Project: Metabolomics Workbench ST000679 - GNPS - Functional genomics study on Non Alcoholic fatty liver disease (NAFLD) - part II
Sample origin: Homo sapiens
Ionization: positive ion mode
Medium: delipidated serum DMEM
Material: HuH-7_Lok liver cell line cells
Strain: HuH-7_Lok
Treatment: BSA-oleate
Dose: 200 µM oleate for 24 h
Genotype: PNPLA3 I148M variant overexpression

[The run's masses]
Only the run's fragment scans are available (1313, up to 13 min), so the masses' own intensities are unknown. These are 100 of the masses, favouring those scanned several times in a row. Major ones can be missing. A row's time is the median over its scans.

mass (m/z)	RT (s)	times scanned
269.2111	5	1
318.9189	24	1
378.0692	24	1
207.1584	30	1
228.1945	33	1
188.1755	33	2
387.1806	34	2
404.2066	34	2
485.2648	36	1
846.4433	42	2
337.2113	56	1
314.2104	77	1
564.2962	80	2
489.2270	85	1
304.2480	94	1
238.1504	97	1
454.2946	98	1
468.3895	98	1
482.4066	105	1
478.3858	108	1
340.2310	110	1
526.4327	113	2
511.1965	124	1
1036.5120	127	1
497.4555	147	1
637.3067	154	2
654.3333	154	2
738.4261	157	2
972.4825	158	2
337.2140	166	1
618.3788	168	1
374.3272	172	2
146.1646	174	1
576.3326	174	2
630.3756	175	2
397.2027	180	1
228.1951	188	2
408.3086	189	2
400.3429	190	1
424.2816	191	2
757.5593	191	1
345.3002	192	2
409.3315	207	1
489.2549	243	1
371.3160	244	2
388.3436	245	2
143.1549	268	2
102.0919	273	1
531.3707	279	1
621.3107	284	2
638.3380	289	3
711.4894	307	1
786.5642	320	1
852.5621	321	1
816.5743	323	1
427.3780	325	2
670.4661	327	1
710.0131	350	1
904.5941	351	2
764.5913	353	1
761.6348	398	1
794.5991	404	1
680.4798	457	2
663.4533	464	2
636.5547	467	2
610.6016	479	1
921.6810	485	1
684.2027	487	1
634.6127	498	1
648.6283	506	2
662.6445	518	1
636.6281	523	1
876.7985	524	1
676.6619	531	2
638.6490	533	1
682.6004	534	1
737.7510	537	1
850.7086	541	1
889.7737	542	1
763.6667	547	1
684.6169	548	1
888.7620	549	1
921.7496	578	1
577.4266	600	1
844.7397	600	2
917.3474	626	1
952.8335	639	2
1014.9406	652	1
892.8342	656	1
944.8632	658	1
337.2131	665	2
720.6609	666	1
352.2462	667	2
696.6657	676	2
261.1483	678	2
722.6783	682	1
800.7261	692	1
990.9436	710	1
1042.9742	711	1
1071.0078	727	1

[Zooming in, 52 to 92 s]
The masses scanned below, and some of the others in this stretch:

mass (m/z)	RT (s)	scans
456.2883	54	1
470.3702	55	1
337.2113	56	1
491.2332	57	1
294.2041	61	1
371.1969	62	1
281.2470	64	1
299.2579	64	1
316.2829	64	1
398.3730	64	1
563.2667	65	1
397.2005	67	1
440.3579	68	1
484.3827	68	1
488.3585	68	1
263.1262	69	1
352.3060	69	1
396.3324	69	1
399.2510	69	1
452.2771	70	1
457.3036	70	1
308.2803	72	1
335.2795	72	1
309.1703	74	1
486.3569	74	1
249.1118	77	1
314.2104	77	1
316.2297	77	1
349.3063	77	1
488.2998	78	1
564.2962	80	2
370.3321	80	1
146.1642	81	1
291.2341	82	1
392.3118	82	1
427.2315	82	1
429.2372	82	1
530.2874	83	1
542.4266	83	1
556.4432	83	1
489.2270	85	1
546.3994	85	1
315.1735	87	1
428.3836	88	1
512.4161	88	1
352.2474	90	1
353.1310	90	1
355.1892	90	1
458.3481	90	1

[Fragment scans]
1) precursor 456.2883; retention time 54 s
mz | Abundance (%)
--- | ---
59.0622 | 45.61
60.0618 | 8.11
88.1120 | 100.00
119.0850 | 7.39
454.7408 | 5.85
By mass alone: 119.0850 C9H11+, 88.1120 C5H14N+.

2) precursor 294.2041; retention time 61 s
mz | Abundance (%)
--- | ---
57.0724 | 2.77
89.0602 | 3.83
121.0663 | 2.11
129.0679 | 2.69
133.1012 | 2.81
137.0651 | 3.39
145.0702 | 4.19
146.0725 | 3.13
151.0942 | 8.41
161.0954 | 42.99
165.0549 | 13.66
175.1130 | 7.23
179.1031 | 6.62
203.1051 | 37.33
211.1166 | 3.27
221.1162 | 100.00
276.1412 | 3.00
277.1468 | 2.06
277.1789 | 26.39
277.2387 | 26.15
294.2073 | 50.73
Composition C17H28NO3+; not identified further. Confidence 1.00.

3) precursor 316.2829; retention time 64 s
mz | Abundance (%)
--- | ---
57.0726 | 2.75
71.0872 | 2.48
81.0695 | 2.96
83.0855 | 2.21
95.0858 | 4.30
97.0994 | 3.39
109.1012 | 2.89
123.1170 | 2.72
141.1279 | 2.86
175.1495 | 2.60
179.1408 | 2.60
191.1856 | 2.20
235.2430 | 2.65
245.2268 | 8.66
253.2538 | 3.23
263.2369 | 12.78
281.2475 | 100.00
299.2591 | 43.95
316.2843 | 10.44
Ion C18H38NO3+, likely [M+NH4]+ of C18H34O3; structure open. Confidence 0.98. Likely class: Fatty Acyls.
Candidates for C18H34O3 [M+NH4]+, with the chance of each:
  10-Oxooctadecanoic acid, CCCCCCCCC(=O)CCCCCCCCC(=O)O, p=0.19
  FA 18:1+1O, CCCCCCCCC1OC1CCCCCCCC(=O)O, p=0.13
  9-Oxooctadecanoic acid, CCCCCCCCCC(=O)CCCCCCCC(=O)O, p=0.10
  8-oxo-octadecanoic acid, CCCCCCCCCCC(=O)CCCCCCC(=O)O, p=0.03
  12-Oxooctadecanoic acid, CCCCCCC(=O)CCCCCCCCCCC(=O)O, p=0.03
  something else, p=0.52

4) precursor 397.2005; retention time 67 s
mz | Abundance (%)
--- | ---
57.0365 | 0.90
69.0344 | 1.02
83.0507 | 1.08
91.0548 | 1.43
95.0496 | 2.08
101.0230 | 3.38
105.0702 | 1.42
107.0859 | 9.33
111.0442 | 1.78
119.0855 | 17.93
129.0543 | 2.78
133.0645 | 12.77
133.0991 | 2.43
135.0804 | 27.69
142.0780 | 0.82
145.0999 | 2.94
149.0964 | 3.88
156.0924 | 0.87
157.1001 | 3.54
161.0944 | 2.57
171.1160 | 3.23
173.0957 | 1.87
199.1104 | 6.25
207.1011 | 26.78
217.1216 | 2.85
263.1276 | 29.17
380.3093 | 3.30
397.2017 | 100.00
Tentative composition C24H29O5+. Confidence 0.58.
Candidates for C24H30O6 [M+H-H2O]+, with the chance of each:
  Dimethyldibenzylidene sorbitol, Cc1ccc(C2OC3COC(c4ccc(C)c(C)c4)OC3C(C(O)CO)O2)cc1C, p=0.10
  Cc1cc(C)cc(C2OC3COC(c4cc(C)cc(C)c4)OC3C(C(O)CO)O2)c1, p=0.03
  something else, p=0.87

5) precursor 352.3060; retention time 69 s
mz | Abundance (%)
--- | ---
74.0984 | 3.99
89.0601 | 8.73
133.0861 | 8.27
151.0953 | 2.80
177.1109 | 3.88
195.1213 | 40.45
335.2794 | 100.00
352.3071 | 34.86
Ion C18H42NO5+, likely [M+NH4]+ of C18H38O5; structure open. Confidence 0.92. Likely class: Organooxygen compounds.
Candidates for C18H38O5 [M+NH4]+, with the chance of each:
  2-[2-[2-(2-decoxyethoxy)ethoxy]ethoxy]ethanol, CCCCCCCCCCOCCOCCOCCOCCO, p=0.49
  2-[2-[2-[2-(8-methylnonoxy)ethoxy]ethoxy]ethoxy]ethanol, CC(C)CCCCCCCOCCOCCOCCOCCO, p=0.04
  something else, p=0.47

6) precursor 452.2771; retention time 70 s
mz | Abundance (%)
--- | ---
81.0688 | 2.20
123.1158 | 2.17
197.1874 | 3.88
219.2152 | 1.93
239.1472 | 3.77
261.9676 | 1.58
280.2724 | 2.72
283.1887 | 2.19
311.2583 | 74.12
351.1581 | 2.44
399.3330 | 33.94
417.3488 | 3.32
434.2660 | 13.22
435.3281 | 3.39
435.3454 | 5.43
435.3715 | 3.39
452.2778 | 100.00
LPE 16:1, C21H42NO7P, [M+H]+; lysophosphatidylethanolamine by its class-specific fragments. The chain is known only by its carbons and double bonds.

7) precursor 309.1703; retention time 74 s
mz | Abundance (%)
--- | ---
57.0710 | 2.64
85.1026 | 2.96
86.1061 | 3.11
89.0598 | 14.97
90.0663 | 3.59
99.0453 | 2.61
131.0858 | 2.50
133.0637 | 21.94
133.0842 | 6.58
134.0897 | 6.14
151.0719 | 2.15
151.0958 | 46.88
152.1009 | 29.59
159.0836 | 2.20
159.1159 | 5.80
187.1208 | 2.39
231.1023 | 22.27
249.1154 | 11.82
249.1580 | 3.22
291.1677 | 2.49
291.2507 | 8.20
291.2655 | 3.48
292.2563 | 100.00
Tentative composition C17H25O5+. This spectrum alone may not be enough to confirm it.

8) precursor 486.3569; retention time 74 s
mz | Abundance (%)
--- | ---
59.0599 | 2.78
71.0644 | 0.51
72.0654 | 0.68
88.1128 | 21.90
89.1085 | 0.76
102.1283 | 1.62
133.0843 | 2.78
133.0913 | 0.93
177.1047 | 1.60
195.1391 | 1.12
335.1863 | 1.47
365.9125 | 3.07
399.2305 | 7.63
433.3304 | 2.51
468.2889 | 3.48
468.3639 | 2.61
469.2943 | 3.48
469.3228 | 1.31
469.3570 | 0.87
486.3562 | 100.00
By mass alone: 102.1283 C6H16N+, 88.1128 C5H14N+, 59.0599 C2H7N2+.

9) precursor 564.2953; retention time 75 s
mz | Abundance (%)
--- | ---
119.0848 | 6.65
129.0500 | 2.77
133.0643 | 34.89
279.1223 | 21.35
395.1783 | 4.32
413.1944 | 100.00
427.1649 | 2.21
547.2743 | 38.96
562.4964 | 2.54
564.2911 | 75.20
Ion C33H42NO7+, likely [M+NH4]+ of C33H38O7; structure open. Confidence 0.77.

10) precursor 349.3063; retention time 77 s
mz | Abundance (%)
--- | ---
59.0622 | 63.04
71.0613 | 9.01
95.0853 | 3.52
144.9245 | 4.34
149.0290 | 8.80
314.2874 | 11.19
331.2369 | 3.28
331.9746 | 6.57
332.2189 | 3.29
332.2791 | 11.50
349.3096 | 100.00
Mass differences fit NH3 to 332.2791. By mass alone: 95.0853 C7H11+, 71.0613 C3H7N2+.

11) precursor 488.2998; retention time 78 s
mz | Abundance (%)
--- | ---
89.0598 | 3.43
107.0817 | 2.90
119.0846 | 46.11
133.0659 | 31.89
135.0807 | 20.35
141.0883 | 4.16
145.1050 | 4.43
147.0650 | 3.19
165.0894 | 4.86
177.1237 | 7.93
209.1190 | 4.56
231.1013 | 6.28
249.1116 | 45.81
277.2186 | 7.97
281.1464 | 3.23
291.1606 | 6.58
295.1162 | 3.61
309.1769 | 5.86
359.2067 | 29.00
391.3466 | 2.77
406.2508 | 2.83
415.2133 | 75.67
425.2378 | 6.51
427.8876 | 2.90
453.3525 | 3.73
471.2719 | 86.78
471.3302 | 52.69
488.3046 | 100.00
Mass differences fit NH3 to 471.2719. Tentative composition C28H42NO6+. Confidence 0.89.

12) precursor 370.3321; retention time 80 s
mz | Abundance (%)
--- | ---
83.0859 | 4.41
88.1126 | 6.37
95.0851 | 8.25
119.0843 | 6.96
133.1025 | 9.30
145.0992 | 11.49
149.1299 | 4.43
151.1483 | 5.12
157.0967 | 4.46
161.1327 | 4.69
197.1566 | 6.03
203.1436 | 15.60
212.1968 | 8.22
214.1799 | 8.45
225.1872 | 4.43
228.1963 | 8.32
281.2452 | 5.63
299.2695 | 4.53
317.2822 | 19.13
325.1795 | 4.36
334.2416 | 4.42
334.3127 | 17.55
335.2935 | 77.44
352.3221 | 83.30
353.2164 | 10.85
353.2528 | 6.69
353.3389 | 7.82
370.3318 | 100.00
Ion C22H44NO3+, likely [M+H]+ of C22H43NO3; structure open. Confidence 0.77.

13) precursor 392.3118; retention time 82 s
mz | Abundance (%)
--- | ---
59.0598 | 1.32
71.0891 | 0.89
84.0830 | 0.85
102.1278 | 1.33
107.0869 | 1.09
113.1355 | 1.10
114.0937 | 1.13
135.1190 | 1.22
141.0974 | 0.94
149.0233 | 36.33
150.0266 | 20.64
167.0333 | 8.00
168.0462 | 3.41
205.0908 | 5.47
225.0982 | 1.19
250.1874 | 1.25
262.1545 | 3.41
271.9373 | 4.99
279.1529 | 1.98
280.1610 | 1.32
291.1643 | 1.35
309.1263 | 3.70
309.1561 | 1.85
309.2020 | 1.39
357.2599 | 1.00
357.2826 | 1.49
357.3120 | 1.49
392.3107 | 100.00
Appears at about the same time as scan 12, and the two masses fit one molecule, C22H43NO3, as [M+H]+ there and [M+Na]+ here. The ion is then C22H43NNaO3+.

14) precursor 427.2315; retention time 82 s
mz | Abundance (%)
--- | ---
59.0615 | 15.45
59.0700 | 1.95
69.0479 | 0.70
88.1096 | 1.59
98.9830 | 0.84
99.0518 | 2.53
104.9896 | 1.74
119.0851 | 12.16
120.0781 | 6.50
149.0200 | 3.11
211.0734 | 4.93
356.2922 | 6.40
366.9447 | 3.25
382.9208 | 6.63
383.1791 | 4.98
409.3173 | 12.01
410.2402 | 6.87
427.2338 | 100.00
By mass alone: 119.0851 C9H11+, 59.0615 C2H7N2+.

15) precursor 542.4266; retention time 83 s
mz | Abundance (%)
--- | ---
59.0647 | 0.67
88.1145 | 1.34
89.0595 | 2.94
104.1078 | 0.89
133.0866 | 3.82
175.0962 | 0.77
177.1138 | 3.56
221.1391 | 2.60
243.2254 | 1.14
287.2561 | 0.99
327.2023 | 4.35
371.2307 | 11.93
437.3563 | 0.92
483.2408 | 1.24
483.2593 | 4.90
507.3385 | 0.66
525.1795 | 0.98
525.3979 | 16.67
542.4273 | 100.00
Composition C27H60NO9+; not identified further. Confidence 0.98. Likely class: Organooxygen compounds.

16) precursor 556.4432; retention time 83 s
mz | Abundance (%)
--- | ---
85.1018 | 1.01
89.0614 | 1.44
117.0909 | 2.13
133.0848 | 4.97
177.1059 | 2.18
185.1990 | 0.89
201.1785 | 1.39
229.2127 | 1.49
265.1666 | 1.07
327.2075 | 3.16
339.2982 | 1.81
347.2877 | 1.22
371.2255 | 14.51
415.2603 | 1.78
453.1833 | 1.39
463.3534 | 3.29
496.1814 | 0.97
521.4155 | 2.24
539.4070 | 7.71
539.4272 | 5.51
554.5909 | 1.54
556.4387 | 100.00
Composition C28H62NO9+; not identified further. A better scan would help confirm this.

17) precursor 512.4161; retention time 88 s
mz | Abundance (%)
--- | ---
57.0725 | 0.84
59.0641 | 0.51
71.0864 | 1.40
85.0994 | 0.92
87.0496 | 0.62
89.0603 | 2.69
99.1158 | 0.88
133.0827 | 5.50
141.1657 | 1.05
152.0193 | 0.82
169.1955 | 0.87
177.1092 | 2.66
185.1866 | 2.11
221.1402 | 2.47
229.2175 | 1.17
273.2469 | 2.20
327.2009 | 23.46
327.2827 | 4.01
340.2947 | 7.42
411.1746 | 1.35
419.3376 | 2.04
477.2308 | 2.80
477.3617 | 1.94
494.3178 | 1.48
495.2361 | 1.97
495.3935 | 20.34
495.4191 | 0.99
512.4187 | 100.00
Tentative composition C26H58NO8+. A better scan would help confirm this.

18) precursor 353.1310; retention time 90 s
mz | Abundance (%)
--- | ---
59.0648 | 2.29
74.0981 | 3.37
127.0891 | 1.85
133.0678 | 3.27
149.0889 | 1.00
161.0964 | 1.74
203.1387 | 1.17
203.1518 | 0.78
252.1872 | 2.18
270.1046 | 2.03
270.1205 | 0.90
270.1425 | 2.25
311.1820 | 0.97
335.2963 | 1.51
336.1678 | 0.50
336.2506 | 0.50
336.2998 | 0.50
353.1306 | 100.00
Tentative composition C23H22KO+. This ion alone may not settle the call.

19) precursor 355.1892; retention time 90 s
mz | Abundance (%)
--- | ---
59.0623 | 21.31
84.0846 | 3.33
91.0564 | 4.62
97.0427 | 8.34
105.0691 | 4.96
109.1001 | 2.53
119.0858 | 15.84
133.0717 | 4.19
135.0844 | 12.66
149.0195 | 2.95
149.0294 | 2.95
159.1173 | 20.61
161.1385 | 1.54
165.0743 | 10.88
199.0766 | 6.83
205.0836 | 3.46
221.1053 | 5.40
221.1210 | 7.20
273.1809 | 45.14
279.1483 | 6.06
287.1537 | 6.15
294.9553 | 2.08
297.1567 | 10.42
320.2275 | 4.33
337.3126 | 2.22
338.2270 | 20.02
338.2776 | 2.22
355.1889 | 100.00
By mass alone: 159.1173 C12H15+, 119.0858 C9H11+.

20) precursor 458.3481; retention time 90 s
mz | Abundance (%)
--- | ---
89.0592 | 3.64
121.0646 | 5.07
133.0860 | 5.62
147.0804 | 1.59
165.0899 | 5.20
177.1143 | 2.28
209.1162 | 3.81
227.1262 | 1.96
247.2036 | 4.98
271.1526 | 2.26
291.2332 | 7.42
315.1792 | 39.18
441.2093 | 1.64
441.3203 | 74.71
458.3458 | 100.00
Ion C25H48NO6+, likely [M+NH4]+ of C25H44O6; structure open. Confidence 0.99. Likely class: Benzene and substituted derivatives.
Candidates for C25H44O6 [M+NH4]+, with the chance of each:
  CCCCCCC(C)(C)c1ccc(OCCOCCOCCOCCOCCO)cc1, p=0.50
  CCCCCCCCCc1ccc(OCCOCCOCCOCCOCCO)cc1, p=0.06
  CCC(C)CCC(CC)c1ccc(OCCOCCOCCOCCOCCO)cc1, p=0.04
  CCCCCC(C)(CC)c1ccc(OCCOCCOCCOCCOCCO)cc1, p=0.04
  something else, p=0.36

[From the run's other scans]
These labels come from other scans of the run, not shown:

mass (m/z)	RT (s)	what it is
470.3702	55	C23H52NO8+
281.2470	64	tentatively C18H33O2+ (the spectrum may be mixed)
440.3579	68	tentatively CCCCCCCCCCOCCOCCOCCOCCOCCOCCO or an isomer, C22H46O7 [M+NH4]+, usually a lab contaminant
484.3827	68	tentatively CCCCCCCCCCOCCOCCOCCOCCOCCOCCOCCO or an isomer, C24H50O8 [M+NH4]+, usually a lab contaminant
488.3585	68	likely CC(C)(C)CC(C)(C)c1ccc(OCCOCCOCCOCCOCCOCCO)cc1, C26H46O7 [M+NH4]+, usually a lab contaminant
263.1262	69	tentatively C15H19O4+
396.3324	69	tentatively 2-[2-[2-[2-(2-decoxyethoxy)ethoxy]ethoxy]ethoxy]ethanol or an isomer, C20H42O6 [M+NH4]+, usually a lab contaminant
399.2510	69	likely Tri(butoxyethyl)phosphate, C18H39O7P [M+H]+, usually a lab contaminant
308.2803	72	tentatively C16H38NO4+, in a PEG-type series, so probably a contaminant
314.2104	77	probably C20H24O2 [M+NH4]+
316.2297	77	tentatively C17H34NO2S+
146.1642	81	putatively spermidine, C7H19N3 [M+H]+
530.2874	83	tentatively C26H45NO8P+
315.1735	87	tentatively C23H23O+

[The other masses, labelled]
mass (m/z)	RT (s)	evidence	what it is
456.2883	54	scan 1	no label
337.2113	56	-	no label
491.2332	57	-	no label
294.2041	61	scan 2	C17H28NO3+
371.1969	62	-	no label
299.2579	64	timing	probably [M+H]+ of the molecule that gives 316.2829 (C18H34O3)
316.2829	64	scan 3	probably C18H34O3 [M+NH4]+
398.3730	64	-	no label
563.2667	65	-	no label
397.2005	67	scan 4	tentatively C24H29O5+
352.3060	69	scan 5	probably C18H38O5 [M+NH4]+, in a PEG-type series, so probably a contaminant
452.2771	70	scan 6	LPE 16:1, C21H42NO7P [M+H]+
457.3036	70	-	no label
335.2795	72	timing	probably [M+H]+ of the molecule that gives 352.3060 (C18H38O5), in a PEG-type series, so probably a contaminant
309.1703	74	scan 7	tentatively C17H25O5+
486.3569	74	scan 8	no label
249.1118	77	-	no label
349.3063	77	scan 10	no label
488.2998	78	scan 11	tentatively C28H42NO6+
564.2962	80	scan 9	probably C33H38O7 [M+NH4]+
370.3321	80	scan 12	probably C22H43NO3 [M+H]+
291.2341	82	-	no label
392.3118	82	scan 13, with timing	probably [M+Na]+ of the molecule that gives 370.3321 (C22H43NO3)
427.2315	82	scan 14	no label
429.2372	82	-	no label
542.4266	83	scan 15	C27H60NO9+
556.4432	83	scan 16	probably C28H62NO9+, in a PEG-type series, so probably a contaminant
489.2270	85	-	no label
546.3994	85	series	likely an ethoxylated polymer, one of a series with steps of C2H4O
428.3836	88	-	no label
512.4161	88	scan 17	tentatively C26H58NO8+, in a PEG-type series, so probably a contaminant
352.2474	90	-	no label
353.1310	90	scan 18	tentatively C23H22KO+
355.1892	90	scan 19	no label
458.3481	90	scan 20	probably C25H44O6 [M+NH4]+, in a PEG-type series, so probably a contaminant

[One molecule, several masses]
- At 64 s, 2 masses probably come from one molecule, C18H34O3: 316.2829 [M+NH4]+ and 299.2579 [M+H]+.
- At 69 s, 2 masses probably come from one molecule, C18H38O5, in a PEG-type series, so probably a contaminant: 352.3060 [M+NH4]+ and 335.2795 [M+H]+.
- At 80 s, 2 masses probably come from one molecule, C22H43NO3: 370.3321 [M+H]+ and 392.3118 [M+Na]+.